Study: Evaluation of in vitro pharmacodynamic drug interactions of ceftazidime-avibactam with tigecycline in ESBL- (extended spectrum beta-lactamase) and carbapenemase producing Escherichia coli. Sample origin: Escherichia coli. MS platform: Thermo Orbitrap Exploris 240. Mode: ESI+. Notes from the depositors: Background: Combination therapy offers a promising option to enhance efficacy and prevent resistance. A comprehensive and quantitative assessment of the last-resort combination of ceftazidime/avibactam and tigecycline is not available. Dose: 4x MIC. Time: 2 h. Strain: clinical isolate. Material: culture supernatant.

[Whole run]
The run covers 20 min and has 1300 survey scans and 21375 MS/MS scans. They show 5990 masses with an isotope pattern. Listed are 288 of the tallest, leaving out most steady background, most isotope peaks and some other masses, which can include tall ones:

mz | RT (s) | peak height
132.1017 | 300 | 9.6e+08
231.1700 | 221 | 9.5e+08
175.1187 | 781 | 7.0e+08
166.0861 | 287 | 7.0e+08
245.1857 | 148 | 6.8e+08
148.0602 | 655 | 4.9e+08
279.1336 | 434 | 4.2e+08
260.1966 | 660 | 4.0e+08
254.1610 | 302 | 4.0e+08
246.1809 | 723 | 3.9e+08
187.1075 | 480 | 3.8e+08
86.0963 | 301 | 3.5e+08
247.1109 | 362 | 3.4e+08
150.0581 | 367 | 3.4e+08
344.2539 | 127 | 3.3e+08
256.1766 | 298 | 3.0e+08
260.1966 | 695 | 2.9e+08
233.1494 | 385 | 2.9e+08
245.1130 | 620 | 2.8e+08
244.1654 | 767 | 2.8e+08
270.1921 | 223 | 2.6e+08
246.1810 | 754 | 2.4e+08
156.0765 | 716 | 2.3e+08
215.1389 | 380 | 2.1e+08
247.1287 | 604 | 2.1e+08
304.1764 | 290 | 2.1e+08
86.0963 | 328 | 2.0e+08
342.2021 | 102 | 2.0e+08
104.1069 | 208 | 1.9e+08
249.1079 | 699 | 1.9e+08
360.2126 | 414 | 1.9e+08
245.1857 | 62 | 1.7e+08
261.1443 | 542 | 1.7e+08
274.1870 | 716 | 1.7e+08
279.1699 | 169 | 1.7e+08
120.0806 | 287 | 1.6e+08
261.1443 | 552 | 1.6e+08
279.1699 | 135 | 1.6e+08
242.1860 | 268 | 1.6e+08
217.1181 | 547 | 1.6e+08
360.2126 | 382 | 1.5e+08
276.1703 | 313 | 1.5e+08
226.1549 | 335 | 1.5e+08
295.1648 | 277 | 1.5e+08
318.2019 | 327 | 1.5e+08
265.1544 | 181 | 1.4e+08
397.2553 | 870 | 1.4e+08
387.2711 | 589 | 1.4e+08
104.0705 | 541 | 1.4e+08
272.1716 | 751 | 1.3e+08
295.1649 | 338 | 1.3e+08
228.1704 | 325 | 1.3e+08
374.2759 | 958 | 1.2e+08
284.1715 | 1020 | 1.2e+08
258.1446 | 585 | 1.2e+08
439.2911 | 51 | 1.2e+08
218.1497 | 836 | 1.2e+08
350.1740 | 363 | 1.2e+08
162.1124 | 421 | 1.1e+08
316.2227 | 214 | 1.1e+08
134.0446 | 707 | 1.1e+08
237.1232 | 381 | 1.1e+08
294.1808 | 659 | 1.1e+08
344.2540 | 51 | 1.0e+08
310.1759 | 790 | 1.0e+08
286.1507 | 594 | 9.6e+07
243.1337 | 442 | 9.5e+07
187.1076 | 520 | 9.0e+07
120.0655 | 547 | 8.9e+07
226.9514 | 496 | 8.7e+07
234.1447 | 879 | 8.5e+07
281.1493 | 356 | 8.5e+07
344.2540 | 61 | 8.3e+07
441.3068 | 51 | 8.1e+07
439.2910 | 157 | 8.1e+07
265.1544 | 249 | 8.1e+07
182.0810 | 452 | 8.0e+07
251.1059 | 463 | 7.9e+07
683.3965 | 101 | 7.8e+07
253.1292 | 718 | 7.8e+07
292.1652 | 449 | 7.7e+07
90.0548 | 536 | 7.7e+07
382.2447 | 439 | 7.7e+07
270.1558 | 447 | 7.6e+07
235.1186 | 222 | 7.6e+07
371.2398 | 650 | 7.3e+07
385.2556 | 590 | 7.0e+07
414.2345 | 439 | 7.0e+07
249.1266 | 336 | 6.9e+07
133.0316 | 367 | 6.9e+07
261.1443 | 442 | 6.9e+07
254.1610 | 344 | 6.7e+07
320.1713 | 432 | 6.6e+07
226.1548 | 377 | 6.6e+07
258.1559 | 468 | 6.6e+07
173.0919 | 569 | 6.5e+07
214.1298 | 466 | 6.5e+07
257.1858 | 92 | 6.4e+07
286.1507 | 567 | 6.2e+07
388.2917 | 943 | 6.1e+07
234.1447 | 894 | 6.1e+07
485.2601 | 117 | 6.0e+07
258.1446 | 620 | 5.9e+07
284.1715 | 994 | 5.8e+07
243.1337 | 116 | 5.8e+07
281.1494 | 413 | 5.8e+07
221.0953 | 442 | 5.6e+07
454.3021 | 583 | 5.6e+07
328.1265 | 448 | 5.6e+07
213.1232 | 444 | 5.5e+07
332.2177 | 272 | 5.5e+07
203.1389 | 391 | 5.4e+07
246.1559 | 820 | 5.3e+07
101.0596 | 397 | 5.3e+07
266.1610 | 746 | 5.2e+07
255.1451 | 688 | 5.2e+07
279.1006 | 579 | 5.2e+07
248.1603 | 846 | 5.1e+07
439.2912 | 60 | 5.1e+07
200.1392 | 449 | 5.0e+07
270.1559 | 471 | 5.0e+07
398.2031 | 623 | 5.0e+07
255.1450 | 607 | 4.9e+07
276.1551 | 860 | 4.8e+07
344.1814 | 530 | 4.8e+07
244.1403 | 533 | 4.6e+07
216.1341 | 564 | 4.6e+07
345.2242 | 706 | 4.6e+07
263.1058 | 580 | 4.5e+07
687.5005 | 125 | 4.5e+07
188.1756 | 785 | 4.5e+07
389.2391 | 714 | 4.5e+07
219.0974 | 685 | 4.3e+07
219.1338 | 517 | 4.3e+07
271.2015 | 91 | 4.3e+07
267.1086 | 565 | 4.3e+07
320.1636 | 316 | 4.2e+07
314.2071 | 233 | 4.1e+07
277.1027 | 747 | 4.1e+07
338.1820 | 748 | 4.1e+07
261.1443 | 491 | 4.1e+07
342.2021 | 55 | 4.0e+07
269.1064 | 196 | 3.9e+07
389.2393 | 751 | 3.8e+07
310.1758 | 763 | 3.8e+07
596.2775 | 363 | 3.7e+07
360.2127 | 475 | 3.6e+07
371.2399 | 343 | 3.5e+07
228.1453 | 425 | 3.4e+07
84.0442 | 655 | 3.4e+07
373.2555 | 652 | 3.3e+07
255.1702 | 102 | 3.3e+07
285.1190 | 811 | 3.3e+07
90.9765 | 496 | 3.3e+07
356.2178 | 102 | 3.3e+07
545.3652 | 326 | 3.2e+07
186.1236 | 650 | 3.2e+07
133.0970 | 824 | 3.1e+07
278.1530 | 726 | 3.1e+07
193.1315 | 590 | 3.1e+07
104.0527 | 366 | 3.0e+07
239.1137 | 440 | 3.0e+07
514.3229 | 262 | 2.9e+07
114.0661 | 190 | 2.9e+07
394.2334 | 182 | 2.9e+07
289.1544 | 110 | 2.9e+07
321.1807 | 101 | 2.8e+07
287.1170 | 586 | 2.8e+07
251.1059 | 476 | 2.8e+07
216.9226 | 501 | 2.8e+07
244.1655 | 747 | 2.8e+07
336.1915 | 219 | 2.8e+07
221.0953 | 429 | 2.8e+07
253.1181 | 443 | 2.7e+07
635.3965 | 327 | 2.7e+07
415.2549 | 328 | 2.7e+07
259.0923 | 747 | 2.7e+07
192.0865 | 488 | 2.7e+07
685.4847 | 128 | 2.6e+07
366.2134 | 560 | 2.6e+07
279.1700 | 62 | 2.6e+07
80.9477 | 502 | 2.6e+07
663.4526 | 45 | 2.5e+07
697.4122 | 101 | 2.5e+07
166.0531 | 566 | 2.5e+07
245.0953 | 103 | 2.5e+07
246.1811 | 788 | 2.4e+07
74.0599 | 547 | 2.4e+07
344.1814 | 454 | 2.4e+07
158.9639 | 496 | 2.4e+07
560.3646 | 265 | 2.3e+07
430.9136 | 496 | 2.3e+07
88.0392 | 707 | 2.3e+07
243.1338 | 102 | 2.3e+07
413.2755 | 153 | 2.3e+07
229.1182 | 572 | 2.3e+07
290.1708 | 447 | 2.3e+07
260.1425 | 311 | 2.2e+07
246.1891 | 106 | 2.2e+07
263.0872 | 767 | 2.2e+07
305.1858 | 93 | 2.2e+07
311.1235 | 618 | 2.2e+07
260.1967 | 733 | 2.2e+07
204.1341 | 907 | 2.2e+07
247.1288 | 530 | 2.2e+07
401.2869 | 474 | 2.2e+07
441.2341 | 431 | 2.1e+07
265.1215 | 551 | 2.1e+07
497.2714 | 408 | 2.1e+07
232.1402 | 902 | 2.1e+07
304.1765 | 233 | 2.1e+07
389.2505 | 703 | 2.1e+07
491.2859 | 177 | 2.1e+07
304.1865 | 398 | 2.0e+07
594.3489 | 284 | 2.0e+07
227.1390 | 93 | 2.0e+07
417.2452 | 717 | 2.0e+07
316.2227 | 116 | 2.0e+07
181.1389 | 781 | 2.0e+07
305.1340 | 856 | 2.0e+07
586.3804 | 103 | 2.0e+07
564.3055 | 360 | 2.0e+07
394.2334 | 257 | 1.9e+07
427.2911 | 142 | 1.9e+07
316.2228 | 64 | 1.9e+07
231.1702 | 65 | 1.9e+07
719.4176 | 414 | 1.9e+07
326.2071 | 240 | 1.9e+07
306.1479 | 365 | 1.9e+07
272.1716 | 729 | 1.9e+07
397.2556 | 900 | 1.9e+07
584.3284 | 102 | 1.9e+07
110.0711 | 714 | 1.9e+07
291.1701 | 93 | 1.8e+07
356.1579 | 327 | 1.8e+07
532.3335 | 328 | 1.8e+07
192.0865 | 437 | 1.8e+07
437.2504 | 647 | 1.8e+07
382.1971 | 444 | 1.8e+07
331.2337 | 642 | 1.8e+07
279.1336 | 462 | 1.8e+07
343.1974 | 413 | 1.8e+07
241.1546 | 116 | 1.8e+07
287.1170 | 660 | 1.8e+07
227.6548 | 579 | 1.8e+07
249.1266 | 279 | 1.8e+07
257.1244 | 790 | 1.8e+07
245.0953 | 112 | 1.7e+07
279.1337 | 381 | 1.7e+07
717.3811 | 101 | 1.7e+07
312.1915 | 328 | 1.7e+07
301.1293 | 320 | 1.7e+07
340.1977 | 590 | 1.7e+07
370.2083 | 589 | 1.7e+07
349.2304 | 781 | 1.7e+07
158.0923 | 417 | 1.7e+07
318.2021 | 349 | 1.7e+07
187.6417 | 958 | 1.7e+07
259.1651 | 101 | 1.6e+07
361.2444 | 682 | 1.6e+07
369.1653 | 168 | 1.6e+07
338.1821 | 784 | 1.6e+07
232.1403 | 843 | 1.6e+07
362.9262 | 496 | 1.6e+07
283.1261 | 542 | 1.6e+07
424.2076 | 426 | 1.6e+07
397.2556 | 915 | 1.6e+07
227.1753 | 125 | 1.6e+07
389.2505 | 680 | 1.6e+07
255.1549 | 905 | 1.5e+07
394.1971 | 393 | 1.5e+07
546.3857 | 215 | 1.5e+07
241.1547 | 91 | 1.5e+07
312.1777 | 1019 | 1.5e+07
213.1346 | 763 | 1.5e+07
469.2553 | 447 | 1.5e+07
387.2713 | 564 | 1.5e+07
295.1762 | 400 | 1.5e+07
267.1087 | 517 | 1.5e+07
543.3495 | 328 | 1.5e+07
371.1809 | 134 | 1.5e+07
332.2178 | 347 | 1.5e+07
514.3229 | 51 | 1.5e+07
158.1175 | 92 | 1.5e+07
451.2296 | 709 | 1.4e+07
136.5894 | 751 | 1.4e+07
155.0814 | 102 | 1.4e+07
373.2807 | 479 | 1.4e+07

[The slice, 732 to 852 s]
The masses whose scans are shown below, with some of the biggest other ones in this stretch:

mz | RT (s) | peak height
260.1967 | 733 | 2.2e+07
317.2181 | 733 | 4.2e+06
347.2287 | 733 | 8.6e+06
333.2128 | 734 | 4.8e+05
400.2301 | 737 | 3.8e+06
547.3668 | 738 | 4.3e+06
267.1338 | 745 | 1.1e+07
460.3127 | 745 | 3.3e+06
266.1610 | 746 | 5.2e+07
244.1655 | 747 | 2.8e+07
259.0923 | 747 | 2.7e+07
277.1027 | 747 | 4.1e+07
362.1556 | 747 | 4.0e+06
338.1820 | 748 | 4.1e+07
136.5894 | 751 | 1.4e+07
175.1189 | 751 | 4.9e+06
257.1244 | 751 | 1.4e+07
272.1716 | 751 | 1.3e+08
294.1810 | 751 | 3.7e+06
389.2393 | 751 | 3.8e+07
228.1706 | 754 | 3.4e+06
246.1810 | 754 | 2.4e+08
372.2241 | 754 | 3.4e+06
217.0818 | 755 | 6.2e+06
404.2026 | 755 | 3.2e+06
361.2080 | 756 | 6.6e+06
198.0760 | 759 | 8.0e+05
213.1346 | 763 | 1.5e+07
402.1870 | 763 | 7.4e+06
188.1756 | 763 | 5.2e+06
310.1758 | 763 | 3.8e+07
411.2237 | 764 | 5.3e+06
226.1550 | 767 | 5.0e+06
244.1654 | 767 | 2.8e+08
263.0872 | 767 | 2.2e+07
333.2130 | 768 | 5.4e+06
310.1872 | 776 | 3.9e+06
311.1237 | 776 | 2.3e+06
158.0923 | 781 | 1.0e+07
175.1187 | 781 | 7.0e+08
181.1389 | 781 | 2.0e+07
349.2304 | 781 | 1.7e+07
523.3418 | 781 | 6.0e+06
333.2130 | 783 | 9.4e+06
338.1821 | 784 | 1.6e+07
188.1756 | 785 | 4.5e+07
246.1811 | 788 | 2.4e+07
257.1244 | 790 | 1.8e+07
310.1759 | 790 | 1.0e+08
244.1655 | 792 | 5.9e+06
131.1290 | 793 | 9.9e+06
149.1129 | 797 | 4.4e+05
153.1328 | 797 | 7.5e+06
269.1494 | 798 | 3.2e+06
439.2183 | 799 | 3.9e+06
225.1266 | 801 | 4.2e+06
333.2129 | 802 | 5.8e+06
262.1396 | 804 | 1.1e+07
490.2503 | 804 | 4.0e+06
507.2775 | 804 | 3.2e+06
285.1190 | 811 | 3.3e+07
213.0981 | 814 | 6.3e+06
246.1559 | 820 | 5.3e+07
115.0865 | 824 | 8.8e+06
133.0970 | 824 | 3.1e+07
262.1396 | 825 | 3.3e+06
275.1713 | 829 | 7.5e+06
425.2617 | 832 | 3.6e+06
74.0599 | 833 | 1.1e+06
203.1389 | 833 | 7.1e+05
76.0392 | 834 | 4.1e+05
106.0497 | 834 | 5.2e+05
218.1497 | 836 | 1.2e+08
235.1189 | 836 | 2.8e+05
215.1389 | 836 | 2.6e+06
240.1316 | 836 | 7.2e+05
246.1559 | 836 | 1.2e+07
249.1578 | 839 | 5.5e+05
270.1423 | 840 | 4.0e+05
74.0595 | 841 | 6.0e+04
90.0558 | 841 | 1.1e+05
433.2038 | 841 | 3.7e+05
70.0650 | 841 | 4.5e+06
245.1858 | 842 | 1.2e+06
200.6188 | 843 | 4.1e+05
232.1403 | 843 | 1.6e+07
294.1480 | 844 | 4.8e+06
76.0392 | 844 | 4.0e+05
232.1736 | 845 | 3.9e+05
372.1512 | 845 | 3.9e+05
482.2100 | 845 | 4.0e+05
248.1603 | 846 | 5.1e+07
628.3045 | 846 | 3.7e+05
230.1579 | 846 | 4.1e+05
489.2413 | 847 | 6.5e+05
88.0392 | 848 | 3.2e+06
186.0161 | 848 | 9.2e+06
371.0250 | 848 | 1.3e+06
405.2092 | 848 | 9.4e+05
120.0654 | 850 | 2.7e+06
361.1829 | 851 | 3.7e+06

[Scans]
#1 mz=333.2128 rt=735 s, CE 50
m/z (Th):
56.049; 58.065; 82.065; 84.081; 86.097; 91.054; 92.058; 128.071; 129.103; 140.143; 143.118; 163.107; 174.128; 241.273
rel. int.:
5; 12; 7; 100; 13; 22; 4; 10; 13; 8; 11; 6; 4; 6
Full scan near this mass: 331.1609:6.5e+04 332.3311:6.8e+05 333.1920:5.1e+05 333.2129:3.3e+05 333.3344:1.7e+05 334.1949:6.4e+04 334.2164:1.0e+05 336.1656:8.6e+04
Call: The ion is C14H29N4O5+. This ion alone may not settle the call.
Peak assignments: 56.049 = C3H6N+; 58.065 = C3H8N+; 82.065 = C5H8N+; 84.081 = C5H10N+; 86.097 = C5H12N+; 91.054 = C7H7+; 128.071 = C6H10NO2+; 129.103 = C6H13N2O+; 140.143 = C9H18N+; 143.118 = C7H15N2O+; 163.107 = C6H15N2O3+; 174.128 = C12H16N+

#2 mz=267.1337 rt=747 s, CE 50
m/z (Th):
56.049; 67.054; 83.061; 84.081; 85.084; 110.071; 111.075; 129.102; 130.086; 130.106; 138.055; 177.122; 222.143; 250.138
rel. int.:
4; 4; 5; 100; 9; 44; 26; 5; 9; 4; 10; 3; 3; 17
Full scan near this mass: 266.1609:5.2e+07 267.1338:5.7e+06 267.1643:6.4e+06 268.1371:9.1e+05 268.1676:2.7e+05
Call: Low-mass fragments fit 138.055 C7H8NO2+, 130.086 C6H12NO2+, 129.102 C6H13N2O+, 110.071 C5H8N3+, 84.081 C5H10N+. Commonly read as 110.071 (histidine immonium), 84.081 (lysine or pipecolate immonium), though other structures fit. The spectrum may be mixed.

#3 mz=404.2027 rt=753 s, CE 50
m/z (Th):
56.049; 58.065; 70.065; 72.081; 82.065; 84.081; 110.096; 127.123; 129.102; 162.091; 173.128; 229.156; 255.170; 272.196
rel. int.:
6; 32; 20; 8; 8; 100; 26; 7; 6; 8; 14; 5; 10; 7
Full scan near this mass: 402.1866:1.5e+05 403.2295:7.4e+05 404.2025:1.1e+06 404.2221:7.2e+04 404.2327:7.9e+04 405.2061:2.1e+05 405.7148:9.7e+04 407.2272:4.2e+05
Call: Level 4: C17H29N3O8 | [M+H]+.
Peak assignments: 56.049 = C3H6N+; 58.065 = C3H8N+; 70.065 = C4H8N+; 72.081 = C4H10N+; 82.065 = C5H8N+; 84.081 = C5H10N+; 110.096 = C7H12N+; 127.123 = C7H15N2+; 129.102 = C6H13N2O+; 162.091 = C10H12NO+; 173.128 = C8H17N2O2+; 255.170 = C13H23N2O3+; 272.196 = C13H26N3O3+

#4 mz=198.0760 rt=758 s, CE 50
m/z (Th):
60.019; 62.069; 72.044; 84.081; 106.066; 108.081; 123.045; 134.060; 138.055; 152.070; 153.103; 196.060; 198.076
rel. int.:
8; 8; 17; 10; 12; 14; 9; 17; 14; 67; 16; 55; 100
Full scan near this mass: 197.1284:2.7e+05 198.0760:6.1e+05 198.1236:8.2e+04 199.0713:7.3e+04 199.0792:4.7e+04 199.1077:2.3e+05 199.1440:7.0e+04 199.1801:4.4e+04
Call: Likely formula C9H11NO4 ([M+H]+, ion C9H12NO4+).
Peak assignments: 72.044 = C3H6NO+; 84.081 = C5H10N+; 106.066 = C7H8N+ loss of C2H4O4; 108.081 = C7H10N+ loss of C2H2O4; 123.045 = C7H7O2+ loss of C2H5NO2; 134.060 = C8H8NO+ loss of CH2O2 + H2O; 138.055 = C7H8NO2+ loss of C2H4O2; 152.070 = C8H10NO2+ loss of CH2O2; 198.076 = C9H12NO4+ precursor
Chance of each structure for C9H11NO4 [M+H]+: dopa, NC(Cc1ccc(O)c(O)c1)C(=O)O (0.24); 2-(4-hydroxy-3,5-dimethyl-6-oxo-1H-pyridin-2-yl)acetic acid, Cc1c(O)nc(CC(=O)O)c(C)c1O (0.04); 3, 4 Dihydroxy phenyl alanine, CC(Nc1ccc(O)c(O)c1)C(=O)O (0.03); not listed (0.69)

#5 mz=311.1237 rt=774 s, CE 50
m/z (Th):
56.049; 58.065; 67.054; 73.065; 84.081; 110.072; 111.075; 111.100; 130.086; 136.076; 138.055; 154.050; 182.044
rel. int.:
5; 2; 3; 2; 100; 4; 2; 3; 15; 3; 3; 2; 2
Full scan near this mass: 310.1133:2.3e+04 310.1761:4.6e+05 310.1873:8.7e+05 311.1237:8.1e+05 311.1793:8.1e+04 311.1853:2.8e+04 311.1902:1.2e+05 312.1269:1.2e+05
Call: Formula C14H18N2O6 ([M+H]+), rings plus double bonds: 7. No structure assigned.
Peak assignments: 56.049 = C3H6N+; 84.081 = C5H10N+; 130.086 = C6H12NO2+

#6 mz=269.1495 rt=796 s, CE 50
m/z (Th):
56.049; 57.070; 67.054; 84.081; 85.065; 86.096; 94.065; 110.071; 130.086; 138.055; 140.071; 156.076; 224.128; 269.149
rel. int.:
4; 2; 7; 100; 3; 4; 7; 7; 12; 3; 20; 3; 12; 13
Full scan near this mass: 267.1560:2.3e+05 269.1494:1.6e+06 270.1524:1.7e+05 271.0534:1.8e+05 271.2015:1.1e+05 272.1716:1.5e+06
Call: Likely formula C13H20N2O4 ([M+H]+, ion C13H21N2O4+). Class: Carboxylic acids and derivatives.
Peak assignments: 67.054 = C5H7+; 84.081 = C5H10N+; 86.096 = C5H12N+; 94.065 = C6H8N+; 130.086 = C6H12NO2+; 140.071 = C7H10NO2+; 224.128 = C12H18NO3+ loss of CH3NO; 269.149 = C13H21N2O4+ precursor

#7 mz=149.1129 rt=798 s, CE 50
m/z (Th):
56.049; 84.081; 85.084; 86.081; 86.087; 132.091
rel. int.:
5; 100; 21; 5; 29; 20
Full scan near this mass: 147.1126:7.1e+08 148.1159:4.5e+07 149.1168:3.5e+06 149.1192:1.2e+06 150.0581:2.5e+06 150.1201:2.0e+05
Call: No annotation. The spectrum may be mixed.

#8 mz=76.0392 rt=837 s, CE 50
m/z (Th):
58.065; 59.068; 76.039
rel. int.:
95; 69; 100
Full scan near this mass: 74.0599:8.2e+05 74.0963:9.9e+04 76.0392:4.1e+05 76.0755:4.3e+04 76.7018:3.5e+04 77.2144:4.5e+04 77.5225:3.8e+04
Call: Ion formula probably C2H6NO2+. Some main peaks are unassigned, so the spectrum may be mixed.

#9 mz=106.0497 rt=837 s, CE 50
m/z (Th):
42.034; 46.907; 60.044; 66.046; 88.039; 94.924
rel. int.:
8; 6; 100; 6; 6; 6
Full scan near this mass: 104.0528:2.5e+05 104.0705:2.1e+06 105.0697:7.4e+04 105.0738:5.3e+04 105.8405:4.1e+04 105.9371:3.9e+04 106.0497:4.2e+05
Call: Likely SERINE, NC(CO)C(=O)O (C3H7NO3, [M+H]+). Class: Carboxylic acids and derivatives.
Peak assignments: 42.034 = C2H4N+ loss of CH2O2 + H2O; 60.044 = C2H6NO+ loss of CH2O2; 88.039 = C3H6NO2+ loss of H2O
Chance of each structure for C3H7NO3 [M+H]+: SERINE, NC(CO)C(=O)O (0.72); not listed (0.28)

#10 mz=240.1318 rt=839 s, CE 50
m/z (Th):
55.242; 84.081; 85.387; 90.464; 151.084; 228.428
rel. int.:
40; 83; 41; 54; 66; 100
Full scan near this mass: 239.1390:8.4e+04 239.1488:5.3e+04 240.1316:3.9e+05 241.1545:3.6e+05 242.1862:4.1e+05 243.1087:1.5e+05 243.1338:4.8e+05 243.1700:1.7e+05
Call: The ion is C9H19N3NaO3+. This ion alone may not settle the call. Some main peaks are unassigned, so the spectrum may be mixed.

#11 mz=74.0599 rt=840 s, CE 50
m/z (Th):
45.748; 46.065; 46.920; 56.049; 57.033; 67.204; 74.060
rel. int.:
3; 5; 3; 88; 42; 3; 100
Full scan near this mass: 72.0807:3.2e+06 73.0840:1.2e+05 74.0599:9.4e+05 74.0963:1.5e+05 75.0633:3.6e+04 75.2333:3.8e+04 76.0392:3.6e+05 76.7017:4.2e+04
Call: The ion is C3H8NO+. Possibly formed in the source.
Peak assignments: 46.065 = C2H8N+ loss of CO; 56.049 = C3H6N+ loss of H2O; 57.033 = C3H5O+ loss of NH3; 74.060 = C3H8NO+ precursor

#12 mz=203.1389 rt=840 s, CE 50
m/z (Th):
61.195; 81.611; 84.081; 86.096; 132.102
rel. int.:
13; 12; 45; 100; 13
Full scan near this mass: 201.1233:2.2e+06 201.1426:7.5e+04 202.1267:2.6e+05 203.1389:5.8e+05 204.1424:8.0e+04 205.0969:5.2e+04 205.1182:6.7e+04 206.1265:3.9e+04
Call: Likely formula C9H18N2O3 ([M+H]+, ion C9H19N2O3+). Class: Carboxylic acids and derivatives.
Peak assignments: 84.081 = C5H10N+; 86.096 = C5H12N+; 132.102 = C6H14NO2+ loss of C3H5NO
Chance of each structure for C9H18N2O3 [M+H]+: Ala-Leu, CC(C)CC(NC(=O)C(C)N)C(=O)O (0.34); Ala-Ile, CCC(C)C(NC(=O)C(C)N)C(=O)O (0.06); Leu-ala, CC(C)CC(N)C(=O)NC(C)C(=O)O (0.05); H-Beta-Ala-Leu-OH, CC(C)CC(NC(=O)CCN)C(=O)O (0.04); not listed (0.51)

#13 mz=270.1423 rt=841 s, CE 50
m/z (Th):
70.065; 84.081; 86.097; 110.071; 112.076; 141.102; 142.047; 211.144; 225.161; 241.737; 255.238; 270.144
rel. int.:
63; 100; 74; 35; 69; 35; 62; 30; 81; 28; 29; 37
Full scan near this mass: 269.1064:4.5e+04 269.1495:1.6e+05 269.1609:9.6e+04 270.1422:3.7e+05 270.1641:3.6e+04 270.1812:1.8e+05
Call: Ion formula probably C10H21N3NaO4+. Class: Carboxylic acids and derivatives.
Peak assignments: 70.065 = C4H8N+; 84.081 = C5H10N+; 86.097 = C5H12N+; 110.071 = C5H8N3+; 112.076 = C6H10NO+; 141.102 = C7H13N2O+; 142.047 = C4H9NNaO3+; 270.144 = C10H21N3NaO4+ precursor
Chance of each structure for C10H21N3O4 [M+Na]+: Lysyl threonine, CC(O)C(NC(=O)C(N)CCCCN)C(=O)O (0.14); not listed (0.86)

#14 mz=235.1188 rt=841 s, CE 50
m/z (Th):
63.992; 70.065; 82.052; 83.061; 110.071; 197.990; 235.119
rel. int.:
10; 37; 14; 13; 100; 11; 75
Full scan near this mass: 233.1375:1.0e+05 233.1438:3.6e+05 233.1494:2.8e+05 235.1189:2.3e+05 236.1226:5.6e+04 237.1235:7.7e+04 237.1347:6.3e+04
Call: Likely Cyclo(his-pro), O=C1C(Cc2cnc[nH]2)N=C(O)C2CCCN12 (C11H14N4O2, [M+H]+). Class: Carboxylic acids and derivatives.
Peak assignments: 70.065 = C4H8N+ pyrrolinium (proline/pyrrolidine immonium); 83.061 = C4H7N2+ (*Cc1cnc[nH]1); 110.071 = C5H8N3+ histidine immonium; 235.119 = C11H15N4O2+ precursor
Chance of each structure for C11H14N4O2 [M+H]+: Cyclo(his-pro), O=C1C(Cc2cnc[nH]2)N=C(O)C2CCCN12 (0.84); not listed (0.16)

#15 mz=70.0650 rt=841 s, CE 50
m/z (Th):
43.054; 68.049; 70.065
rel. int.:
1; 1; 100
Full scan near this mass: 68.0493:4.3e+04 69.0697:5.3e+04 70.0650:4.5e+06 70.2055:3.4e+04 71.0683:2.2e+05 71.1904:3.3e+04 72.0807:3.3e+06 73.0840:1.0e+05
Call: The ion is C4H8N+.
Peak assignments: 43.054 = C3H7+ loss of HCN; 70.065 = C4H8N+ precursor

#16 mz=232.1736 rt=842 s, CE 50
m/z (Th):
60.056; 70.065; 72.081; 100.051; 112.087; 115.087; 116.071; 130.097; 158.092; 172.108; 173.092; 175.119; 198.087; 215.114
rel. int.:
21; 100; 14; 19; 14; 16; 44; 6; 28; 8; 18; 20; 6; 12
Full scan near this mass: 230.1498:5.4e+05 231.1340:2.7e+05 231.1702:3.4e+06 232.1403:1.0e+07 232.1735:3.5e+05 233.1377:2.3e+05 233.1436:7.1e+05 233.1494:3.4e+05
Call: Likely formula C11H22N2O3 ([M+H]+, ion C11H23N2O3+). Class: Carboxylic acids and derivatives. The selected precursor is its M+1 isotope peak. The spectrum may be mixed.

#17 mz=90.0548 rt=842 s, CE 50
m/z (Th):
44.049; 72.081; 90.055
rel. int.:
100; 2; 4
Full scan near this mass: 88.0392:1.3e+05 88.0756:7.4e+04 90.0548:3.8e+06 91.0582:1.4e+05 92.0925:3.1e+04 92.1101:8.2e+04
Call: Tentatively Alanine, CC(N)C(=O)O (C3H7NO2, [M+H]+). Class: Carboxylic acids and derivatives.
Peak assignments: 44.049 = C2H6N+ loss of CH2O2; 90.055 = C3H8NO2+ precursor
Chance of each structure for C3H7NO2 [M+H]+: Alanine, CC(N)C(=O)O (0.51); Sarcosine, CNCC(=O)O (0.13); not listed (0.36)

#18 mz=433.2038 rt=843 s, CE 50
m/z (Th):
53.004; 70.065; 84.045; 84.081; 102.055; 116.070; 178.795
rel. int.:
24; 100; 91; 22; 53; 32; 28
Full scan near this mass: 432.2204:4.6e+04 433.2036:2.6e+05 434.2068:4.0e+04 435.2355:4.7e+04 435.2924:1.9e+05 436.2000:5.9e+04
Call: Tentatively glutamylglutamylarginine, NC(N)=NCCCC(NC(=O)C(CCC(=O)O)NC(=O)C(N)CCC(=O)O)C(=O)O or a related isomer (C16H28N6O8, [M+H]+). Class: Polypeptides. A better scan would help confirm this.
Peak assignments: 70.065 = C4H8N+; 84.045 = C4H6NO+; 84.081 = C5H10N+; 102.055 = C4H8NO2+; 116.070 = C5H10NO2+
Chance of each structure for C16H28N6O8 [M+H]+: glutamylglutamylarginine, NC(N)=NCCCC(NC(=O)C(CCC(=O)O)NC(=O)C(N)CCC(=O)O)C(=O)O (0.12); not listed (0.88)

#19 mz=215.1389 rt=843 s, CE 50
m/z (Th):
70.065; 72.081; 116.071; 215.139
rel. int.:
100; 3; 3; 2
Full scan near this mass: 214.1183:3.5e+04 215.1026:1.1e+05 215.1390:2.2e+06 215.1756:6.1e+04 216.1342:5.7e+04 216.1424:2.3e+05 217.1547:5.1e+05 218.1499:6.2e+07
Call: [M+H]+ of C10H18N2O3; probably H-Pro-Val-OH, CC(C)C(NC(=O)C1CCCN1)C(=O)O or a near isomer. Class: Carboxylic acids and derivatives.
Peak assignments: 70.065 = C4H8N+; 215.139 = C10H19N2O3+ precursor

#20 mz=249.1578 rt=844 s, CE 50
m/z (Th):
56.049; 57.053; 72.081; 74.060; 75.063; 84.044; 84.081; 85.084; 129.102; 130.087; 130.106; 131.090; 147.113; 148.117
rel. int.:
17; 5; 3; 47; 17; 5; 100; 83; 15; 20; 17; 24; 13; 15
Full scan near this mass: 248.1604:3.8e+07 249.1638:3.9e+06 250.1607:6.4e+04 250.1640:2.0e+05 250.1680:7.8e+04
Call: Low-mass fragments fit 147.113 C6H15N2O2+, 130.087 C6H12NO2+, 129.102 C6H13N2O+, 84.081 C5H10N+, 84.044 C4H6NO+, 74.060 C3H8NO+, 56.049 C3H6N+. Commonly read as 84.081 (lysine or pipecolate immonium), though other structures fit. The spectrum may be mixed.

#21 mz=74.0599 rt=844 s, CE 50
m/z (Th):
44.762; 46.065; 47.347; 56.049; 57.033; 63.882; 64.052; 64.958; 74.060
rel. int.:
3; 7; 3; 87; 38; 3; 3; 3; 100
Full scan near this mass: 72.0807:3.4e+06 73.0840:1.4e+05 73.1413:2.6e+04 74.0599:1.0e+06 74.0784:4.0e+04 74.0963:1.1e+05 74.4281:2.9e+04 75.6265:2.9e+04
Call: The ion is C3H8NO+. Possibly formed in the source.
Peak assignments: 46.065 = C2H8N+ loss of CO; 56.049 = C3H6N+ loss of H2O; 57.033 = C3H5O+ loss of NH3; 74.060 = C3H8NO+ precursor

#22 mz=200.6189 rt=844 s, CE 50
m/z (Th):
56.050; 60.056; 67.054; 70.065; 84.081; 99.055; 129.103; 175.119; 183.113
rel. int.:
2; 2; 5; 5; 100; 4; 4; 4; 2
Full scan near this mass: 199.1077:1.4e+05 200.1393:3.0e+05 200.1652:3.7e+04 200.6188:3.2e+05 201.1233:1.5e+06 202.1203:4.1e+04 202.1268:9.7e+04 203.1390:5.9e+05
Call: Unassigned. The spectrum may be mixed.

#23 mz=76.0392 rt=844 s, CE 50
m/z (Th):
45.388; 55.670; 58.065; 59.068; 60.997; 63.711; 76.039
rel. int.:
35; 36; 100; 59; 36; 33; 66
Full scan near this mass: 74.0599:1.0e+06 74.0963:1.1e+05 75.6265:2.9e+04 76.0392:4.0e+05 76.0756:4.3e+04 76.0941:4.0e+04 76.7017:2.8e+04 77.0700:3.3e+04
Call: Ion formula probably C2H6NO2+. Some main peaks are unassigned, so the spectrum may be mixed.

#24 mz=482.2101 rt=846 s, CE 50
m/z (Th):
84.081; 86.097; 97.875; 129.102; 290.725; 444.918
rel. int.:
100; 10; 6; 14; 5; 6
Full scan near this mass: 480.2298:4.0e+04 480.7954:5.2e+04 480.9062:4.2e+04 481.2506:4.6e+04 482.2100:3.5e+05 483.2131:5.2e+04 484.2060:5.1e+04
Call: Low-mass fragments fit 129.102 C6H13N2O+, 86.097 C5H12N+, 84.081 C5H10N+. Commonly read as 84.081 (lysine or pipecolate immonium), though other structures fit. Tentative formulas, best first: C26H32N3O4S+, score 0.38.

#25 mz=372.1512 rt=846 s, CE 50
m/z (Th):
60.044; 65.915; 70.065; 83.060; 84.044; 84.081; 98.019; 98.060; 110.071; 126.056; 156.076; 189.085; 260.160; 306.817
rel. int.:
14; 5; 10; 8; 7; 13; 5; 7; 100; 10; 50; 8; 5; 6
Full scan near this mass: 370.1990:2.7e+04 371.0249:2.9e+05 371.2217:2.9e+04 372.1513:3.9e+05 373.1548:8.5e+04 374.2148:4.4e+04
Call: Tentatively NC(CO)C(=O)NC(CCC(=O)O)C(=O)NC(Cc1cnc[nH]1)C(=O)O or a related isomer (C14H21N5O7, [M+H]+).
Peak assignments: 60.044 = C2H6NO+; 70.065 = C4H8N+; 83.060 = C4H7N2+; 84.044 = C4H6NO+; 84.081 = C5H10N+; 98.060 = C5H8NO+; 110.071 = C5H8N3+; 126.056 = C6H8NO2+; 156.076 = C6H10N3O2+; 260.160 = C11H22N3O4+
Chance of each structure for C14H21N5O7 [M+H]+: NC(CO)C(=O)NC(CCC(=O)O)C(=O)NC(Cc1cnc[nH]1)C(=O)O (0.25); not listed (0.75)

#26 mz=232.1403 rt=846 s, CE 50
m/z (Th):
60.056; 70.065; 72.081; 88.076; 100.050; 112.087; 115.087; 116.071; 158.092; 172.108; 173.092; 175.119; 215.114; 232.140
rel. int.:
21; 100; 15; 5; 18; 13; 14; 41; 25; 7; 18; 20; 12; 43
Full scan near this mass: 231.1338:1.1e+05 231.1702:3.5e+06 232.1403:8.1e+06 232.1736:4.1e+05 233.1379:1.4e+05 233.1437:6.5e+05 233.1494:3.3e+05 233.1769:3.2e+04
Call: Tentatively Gly-Arg, N=C(N)NCCCC(NC(=O)CN)C(=O)O or a related isomer (C8H17N5O3, [M+H]+). Class: Carboxylic acids and derivatives.
Peak assignments: 70.065 = C4H8N+; 72.081 = C4H10N+; 88.076 = C4H10NO+; 100.050 = C3H6N3O+; 112.087 = C5H10N3+; 115.087 = C5H11N2O+; 116.071 = C5H10NO2+; 158.092 = C6H12N3O2+ loss of C2H6N2O; 172.108 = C7H14N3O2+ loss of CH4N2O; 173.092 = C7H13N2O3+ loss of CH5N3; 175.119 = C6H15N4O2+ loss of C2H3NO; 215.114 = C8H15N4O3+ loss of NH3; 232.140 = C8H18N5O3+ precursor

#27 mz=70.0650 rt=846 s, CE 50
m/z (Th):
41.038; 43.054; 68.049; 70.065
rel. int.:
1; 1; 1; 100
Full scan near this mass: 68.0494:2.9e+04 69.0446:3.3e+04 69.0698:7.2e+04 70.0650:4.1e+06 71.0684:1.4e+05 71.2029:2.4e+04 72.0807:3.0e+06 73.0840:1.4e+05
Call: The ion is C4H8N+.
Peak assignments: 41.038 = C3H5+ loss of CH3N; 43.054 = C3H7+ loss of HCN; 70.065 = C4H8N+ precursor

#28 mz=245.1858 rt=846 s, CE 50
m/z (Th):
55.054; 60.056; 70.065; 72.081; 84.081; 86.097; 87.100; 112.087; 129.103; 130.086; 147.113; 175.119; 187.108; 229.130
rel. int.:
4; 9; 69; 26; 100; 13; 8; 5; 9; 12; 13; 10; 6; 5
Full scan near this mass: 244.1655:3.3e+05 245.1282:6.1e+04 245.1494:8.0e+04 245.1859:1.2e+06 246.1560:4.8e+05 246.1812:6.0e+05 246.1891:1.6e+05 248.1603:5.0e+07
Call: Tentatively 6-amino-2-(hexanoylamino)hexanoic acid, CCCCCC(=O)NC(CCCCN)C(=O)O or a related isomer (C12H24N2O3, [M+H]+). Class: Carboxylic acids and derivatives.
Peak assignments: 70.065 = C4H8N+; 72.081 = C4H10N+; 84.081 = C5H10N+; 86.097 = C5H12N+; 129.103 = C6H13N2O+; 130.086 = C6H12NO2+; 147.113 = C6H15N2O2+ loss of C6H10O; 187.108 = C8H15N2O3+ loss of C4H10
Chance of each structure for C12H24N2O3 [M+H]+: 6-amino-2-(hexanoylamino)hexanoic acid, CCCCCC(=O)NC(CCCCN)C(=O)O (0.07); 2-amino-6-(hexanoylamino)hexanoic acid, CCCCCC(=O)NCCCCC(N)C(=O)O (0.03); not listed (0.90)

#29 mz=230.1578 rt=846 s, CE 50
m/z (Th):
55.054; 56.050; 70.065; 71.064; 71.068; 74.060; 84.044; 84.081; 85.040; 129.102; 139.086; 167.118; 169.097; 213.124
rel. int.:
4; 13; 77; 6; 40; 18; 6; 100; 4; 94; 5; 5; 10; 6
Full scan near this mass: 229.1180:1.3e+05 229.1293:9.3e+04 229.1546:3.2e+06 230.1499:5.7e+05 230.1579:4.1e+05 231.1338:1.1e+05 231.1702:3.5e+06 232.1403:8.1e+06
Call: Ion formula probably C11H21N2O3+. The selected precursor is its M+1 isotope peak. The spectrum may be mixed.

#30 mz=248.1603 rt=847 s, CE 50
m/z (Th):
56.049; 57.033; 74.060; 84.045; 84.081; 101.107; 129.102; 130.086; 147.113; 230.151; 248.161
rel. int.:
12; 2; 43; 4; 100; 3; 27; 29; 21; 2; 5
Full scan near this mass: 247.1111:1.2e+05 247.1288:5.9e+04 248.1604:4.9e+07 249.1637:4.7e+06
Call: [M+H]+ of C10H21N3O4; probably Thr-Lys, CC(O)C(N)C(=O)NC(CCCCN)C(=O)O or a near isomer. Class: Carboxylic acids and derivatives.
Peak assignments: 56.049 = C3H6N+; 74.060 = C3H8NO+; 84.081 = C5H10N+; 129.102 = C6H13N2O+; 130.086 = C6H12NO2+; 147.113 = C6H15N2O2+; 248.161 = C10H22N3O4+ precursor

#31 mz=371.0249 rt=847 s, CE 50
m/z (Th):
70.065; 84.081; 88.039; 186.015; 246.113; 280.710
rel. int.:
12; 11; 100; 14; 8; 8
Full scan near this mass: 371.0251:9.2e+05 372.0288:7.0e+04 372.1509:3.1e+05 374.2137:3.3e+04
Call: Ion formula probably C6H17N2O12P2+.
Peak assignments: 70.065 = C4H8N+; 84.081 = C5H10N+; 88.039 = C3H6NO2+; 186.015 = C3H9NO6P+

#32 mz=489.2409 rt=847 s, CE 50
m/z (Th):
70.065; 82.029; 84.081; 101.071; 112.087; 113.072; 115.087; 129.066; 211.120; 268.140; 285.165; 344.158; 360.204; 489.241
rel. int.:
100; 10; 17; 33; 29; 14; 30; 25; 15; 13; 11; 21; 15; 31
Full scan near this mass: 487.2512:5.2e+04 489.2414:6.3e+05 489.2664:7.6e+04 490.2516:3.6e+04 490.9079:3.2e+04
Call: Likely formula C18H32N8O8 ([M+H]+, ion C18H33N8O8+).
Peak assignments: 70.065 = C4H8N+; 82.029 = C4H4NO+; 84.081 = C5H10N+; 101.071 = C4H9N2O+; 112.087 = C5H10N3+; 115.087 = C5H11N2O+; 129.066 = C5H9N2O2+; 211.120 = C11H17NO3+•; 268.140 = C11H18N5O3+; 285.165 = C10H25N2O7+; 489.241 = C18H33N8O8+ precursor

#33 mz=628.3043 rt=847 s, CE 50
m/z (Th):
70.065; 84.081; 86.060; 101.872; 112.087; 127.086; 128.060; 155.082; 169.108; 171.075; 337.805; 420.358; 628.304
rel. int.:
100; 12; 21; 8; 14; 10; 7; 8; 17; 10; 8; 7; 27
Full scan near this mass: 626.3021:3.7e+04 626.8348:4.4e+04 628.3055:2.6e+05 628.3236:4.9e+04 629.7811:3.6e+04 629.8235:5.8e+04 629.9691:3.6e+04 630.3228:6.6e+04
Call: Low-mass fragments fit 169.108 C7H13N4O+, 155.082 C7H11N2O2+, 127.086 C6H11N2O+, 112.087 C5H10N3+, 86.060 C4H8NO+, 84.081 C5H10N+, 70.065 C4H8N+. Commonly read as 70.065 (proline immonium), though other structures fit.

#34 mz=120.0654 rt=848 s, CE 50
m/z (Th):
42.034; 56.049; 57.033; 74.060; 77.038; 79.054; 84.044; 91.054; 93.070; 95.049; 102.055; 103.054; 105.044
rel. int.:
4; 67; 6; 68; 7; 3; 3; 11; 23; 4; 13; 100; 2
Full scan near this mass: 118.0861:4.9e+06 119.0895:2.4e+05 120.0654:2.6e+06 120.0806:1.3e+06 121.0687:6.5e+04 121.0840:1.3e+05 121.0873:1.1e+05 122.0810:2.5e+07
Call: The ion is C4H10NO3+. Class: Carboxylic acids and derivatives.
Peak assignments: 56.049 = C3H6N+ loss of CH2O2 + H2O; 57.033 = C3H5O+ loss of CH5NO2; 74.060 = C3H8NO+ loss of CH2O2; 102.055 = C4H8NO2+ loss of H2O

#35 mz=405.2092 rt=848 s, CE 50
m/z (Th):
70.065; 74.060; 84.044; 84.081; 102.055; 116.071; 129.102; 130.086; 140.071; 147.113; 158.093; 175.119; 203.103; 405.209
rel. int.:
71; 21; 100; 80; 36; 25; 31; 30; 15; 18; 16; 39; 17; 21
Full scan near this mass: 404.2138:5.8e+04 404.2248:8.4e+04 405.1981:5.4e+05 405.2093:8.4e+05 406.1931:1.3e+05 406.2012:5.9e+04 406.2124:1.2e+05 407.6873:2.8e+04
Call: Tentatively Glu-Thr-Arg, CC(O)C(NC(=O)C(N)CCC(=O)O)C(=O)NC(CCCN=C(N)N)C(=O)O or a related isomer (C15H28N6O7, [M+H]+). Class: Polypeptides.
Peak assignments: 70.065 = C4H8N+; 74.060 = C3H8NO+; 84.044 = C4H6NO+; 84.081 = C5H10N+; 102.055 = C4H8NO2+; 116.071 = C5H10NO2+; 129.102 = C6H13N2O+; 130.086 = C6H12NO2+; 140.071 = C7H10NO2+; 147.113 = C6H15N2O2+; 175.119 = C6H15N4O2+; 203.103 = C8H15N2O4+; 405.209 = C15H29N6O7+ precursor

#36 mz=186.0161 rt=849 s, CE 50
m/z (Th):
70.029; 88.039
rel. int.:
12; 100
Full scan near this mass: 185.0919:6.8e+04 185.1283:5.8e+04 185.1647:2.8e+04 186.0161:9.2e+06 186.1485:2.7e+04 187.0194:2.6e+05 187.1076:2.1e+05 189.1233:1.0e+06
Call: Likely O-phosphoserine, NC(COP(=O)(O)O)C(=O)O (C3H8NO6P, [M+H]+).
Peak assignments: 70.029 = C3H4NO+; 88.039 = C3H6NO2+ loss of H3PO4
Chance of each structure for C3H8NO6P [M+H]+: O-phosphoserine, NC(COP(=O)(O)O)C(=O)O (0.89); not listed (0.11)

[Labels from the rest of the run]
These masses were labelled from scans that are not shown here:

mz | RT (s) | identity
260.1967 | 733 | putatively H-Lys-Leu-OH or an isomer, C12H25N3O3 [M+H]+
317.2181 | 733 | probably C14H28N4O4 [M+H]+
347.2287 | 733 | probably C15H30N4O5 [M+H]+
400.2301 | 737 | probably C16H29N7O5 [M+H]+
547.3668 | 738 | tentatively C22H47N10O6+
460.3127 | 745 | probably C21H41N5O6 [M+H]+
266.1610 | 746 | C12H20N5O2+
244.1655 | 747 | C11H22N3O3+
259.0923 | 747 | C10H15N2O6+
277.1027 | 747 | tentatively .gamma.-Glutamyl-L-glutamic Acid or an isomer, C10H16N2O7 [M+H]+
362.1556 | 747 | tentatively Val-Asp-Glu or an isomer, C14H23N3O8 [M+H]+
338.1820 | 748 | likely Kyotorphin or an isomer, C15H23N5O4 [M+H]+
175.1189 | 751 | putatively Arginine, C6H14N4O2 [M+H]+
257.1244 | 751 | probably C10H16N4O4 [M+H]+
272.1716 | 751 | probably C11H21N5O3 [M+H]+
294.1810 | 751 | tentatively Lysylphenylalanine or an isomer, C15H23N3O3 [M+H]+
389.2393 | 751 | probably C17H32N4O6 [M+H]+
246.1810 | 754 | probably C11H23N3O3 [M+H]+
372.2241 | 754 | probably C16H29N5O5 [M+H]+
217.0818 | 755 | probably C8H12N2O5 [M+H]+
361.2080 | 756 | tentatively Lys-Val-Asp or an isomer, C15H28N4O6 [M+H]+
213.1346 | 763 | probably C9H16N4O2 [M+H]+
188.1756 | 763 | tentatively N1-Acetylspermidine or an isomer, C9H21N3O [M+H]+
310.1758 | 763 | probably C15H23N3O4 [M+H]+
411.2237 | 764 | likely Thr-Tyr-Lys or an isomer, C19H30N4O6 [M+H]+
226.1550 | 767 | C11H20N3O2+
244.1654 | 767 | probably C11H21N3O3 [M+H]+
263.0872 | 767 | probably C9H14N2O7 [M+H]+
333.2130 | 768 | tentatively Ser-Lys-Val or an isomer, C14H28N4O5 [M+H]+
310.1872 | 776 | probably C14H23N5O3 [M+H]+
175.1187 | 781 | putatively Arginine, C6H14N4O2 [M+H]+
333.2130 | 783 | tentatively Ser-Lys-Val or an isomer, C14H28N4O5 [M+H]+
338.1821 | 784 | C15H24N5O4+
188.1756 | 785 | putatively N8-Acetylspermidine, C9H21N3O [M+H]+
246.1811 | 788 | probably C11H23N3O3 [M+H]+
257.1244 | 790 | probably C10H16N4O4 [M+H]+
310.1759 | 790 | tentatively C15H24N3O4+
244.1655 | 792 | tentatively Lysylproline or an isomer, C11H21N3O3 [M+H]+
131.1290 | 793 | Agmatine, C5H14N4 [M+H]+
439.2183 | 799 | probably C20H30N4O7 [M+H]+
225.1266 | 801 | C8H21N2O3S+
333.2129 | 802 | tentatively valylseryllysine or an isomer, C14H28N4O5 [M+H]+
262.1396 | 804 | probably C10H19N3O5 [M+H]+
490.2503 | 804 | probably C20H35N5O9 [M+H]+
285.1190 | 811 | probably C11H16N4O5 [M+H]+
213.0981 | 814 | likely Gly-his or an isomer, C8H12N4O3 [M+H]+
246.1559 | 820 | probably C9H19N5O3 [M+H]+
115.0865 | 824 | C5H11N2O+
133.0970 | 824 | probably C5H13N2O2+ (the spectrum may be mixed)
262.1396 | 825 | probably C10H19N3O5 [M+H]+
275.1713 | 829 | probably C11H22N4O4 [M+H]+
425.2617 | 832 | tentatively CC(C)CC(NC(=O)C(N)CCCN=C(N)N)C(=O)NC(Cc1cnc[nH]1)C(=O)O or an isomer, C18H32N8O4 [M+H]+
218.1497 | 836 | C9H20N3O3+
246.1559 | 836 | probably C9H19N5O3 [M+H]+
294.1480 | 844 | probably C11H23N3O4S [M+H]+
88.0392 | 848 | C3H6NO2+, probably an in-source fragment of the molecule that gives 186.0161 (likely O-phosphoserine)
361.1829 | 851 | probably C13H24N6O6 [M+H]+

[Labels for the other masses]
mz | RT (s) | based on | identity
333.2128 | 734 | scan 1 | probably C14H29N4O5+
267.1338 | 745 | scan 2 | unassigned
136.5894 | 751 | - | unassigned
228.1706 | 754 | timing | probably [M+H-H2O]+ of the molecule that gives 246.1810 (C11H23N3O3)
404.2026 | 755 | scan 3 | probably C17H29N3O8 [M+H]+
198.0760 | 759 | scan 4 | probably C9H11NO4 [M+H]+
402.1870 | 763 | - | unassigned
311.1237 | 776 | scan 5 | probably C14H18N2O6 [M+H]+
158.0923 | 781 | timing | probably [M+H-NH3]+ of the molecule that gives 175.1187 (putatively Arginine)
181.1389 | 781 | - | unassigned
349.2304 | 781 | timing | probably [2M+H]+ of the molecule that gives 175.1187 (putatively Arginine)
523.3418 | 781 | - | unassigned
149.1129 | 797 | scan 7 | unassigned
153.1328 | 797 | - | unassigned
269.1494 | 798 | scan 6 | probably C13H20N2O4 [M+H]+
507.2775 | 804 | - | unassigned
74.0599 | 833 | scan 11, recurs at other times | C3H8NO+ (perhaps background, or a peak's tail)
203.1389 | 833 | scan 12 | probably C9H18N2O3 [M+H]+
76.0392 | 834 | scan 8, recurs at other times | tentatively C2H6NO2+ (the spectrum may be mixed) (perhaps background, or a peak's tail)
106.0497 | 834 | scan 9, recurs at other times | likely SERINE, C3H7NO3 [M+H]+ (perhaps background, or a peak's tail)
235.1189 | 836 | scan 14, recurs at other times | likely Cyclo(his-pro), C11H14N4O2 [M+H]+ (perhaps background, or a peak's tail)
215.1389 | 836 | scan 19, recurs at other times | likely H-Pro-Val-OH or an isomer, C10H18N2O3 [M+H]+ (perhaps background, or a peak's tail)
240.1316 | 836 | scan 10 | probably C9H19N3NaO3+ (the spectrum may be mixed)
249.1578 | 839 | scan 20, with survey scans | probably an isotope peak of 246.1559
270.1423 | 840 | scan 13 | tentatively C10H21N3NaO4+
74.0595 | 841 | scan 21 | C3H8NO+
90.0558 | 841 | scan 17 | tentatively Alanine, C3H7NO2 [M+H]+
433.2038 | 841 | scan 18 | tentatively glutamylglutamylarginine or an isomer, C16H28N6O8 [M+H]+
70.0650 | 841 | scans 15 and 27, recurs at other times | C4H8N+ (perhaps background, or a peak's tail)
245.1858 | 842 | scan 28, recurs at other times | tentatively 6-amino-2-(hexanoylamino)hexanoic acid or an isomer, C12H24N2O3 [M+H]+ (perhaps background, or a peak's tail)
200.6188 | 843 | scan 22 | unassigned
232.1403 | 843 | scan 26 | tentatively Gly-Arg or an isomer, C8H17N5O3 [M+H]+
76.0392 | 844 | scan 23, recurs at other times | tentatively C2H6NO2+ (the spectrum may be mixed) (perhaps background, or a peak's tail)
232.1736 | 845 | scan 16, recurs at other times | perhaps an isotope peak of C11H23N2O3+ (perhaps background, or a peak's tail)
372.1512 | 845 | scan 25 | tentatively NC(CO)C(=O)NC(CCC(=O)O)C(=O)NC(Cc1cnc[nH]1)C(=O)O or an isomer, C14H21N5O7 [M+H]+
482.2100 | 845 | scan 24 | unassigned
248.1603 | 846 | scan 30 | likely Thr-Lys or an isomer, C10H21N3O4 [M+H]+
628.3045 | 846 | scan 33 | unassigned
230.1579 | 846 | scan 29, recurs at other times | perhaps an isotope peak of C11H21N2O3+ (perhaps background, or a peak's tail)
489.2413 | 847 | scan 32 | probably C18H32N8O8 [M+H]+
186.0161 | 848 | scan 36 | likely O-phosphoserine, C3H8NO6P [M+H]+
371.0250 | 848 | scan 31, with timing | probably [2M+H]+ of the molecule that gives 186.0161 (likely O-phosphoserine)
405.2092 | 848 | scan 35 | tentatively Glu-Thr-Arg or an isomer, C15H28N6O7 [M+H]+
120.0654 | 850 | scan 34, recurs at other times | C4H10NO3+ (perhaps background, or a peak's tail)

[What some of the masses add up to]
- At 754 s, 2 masses probably come from one molecule, C11H23N3O3: 246.1810 [M+H]+ and 228.1706 [M+H-H2O]+.
- At 781 s, 3 masses probably come from one molecule, putatively Arginine (C6H14N4O2): 175.1187 [M+H]+, 349.2304 [2M+H]+ and 158.0923 [M+H-NH3]+.
- At 848 s, 3 masses probably come from one molecule, likely O-phosphoserine (C3H8NO6P): 186.0161 [M+H]+, 371.0250 [2M+H]+ and 88.0392 fragment.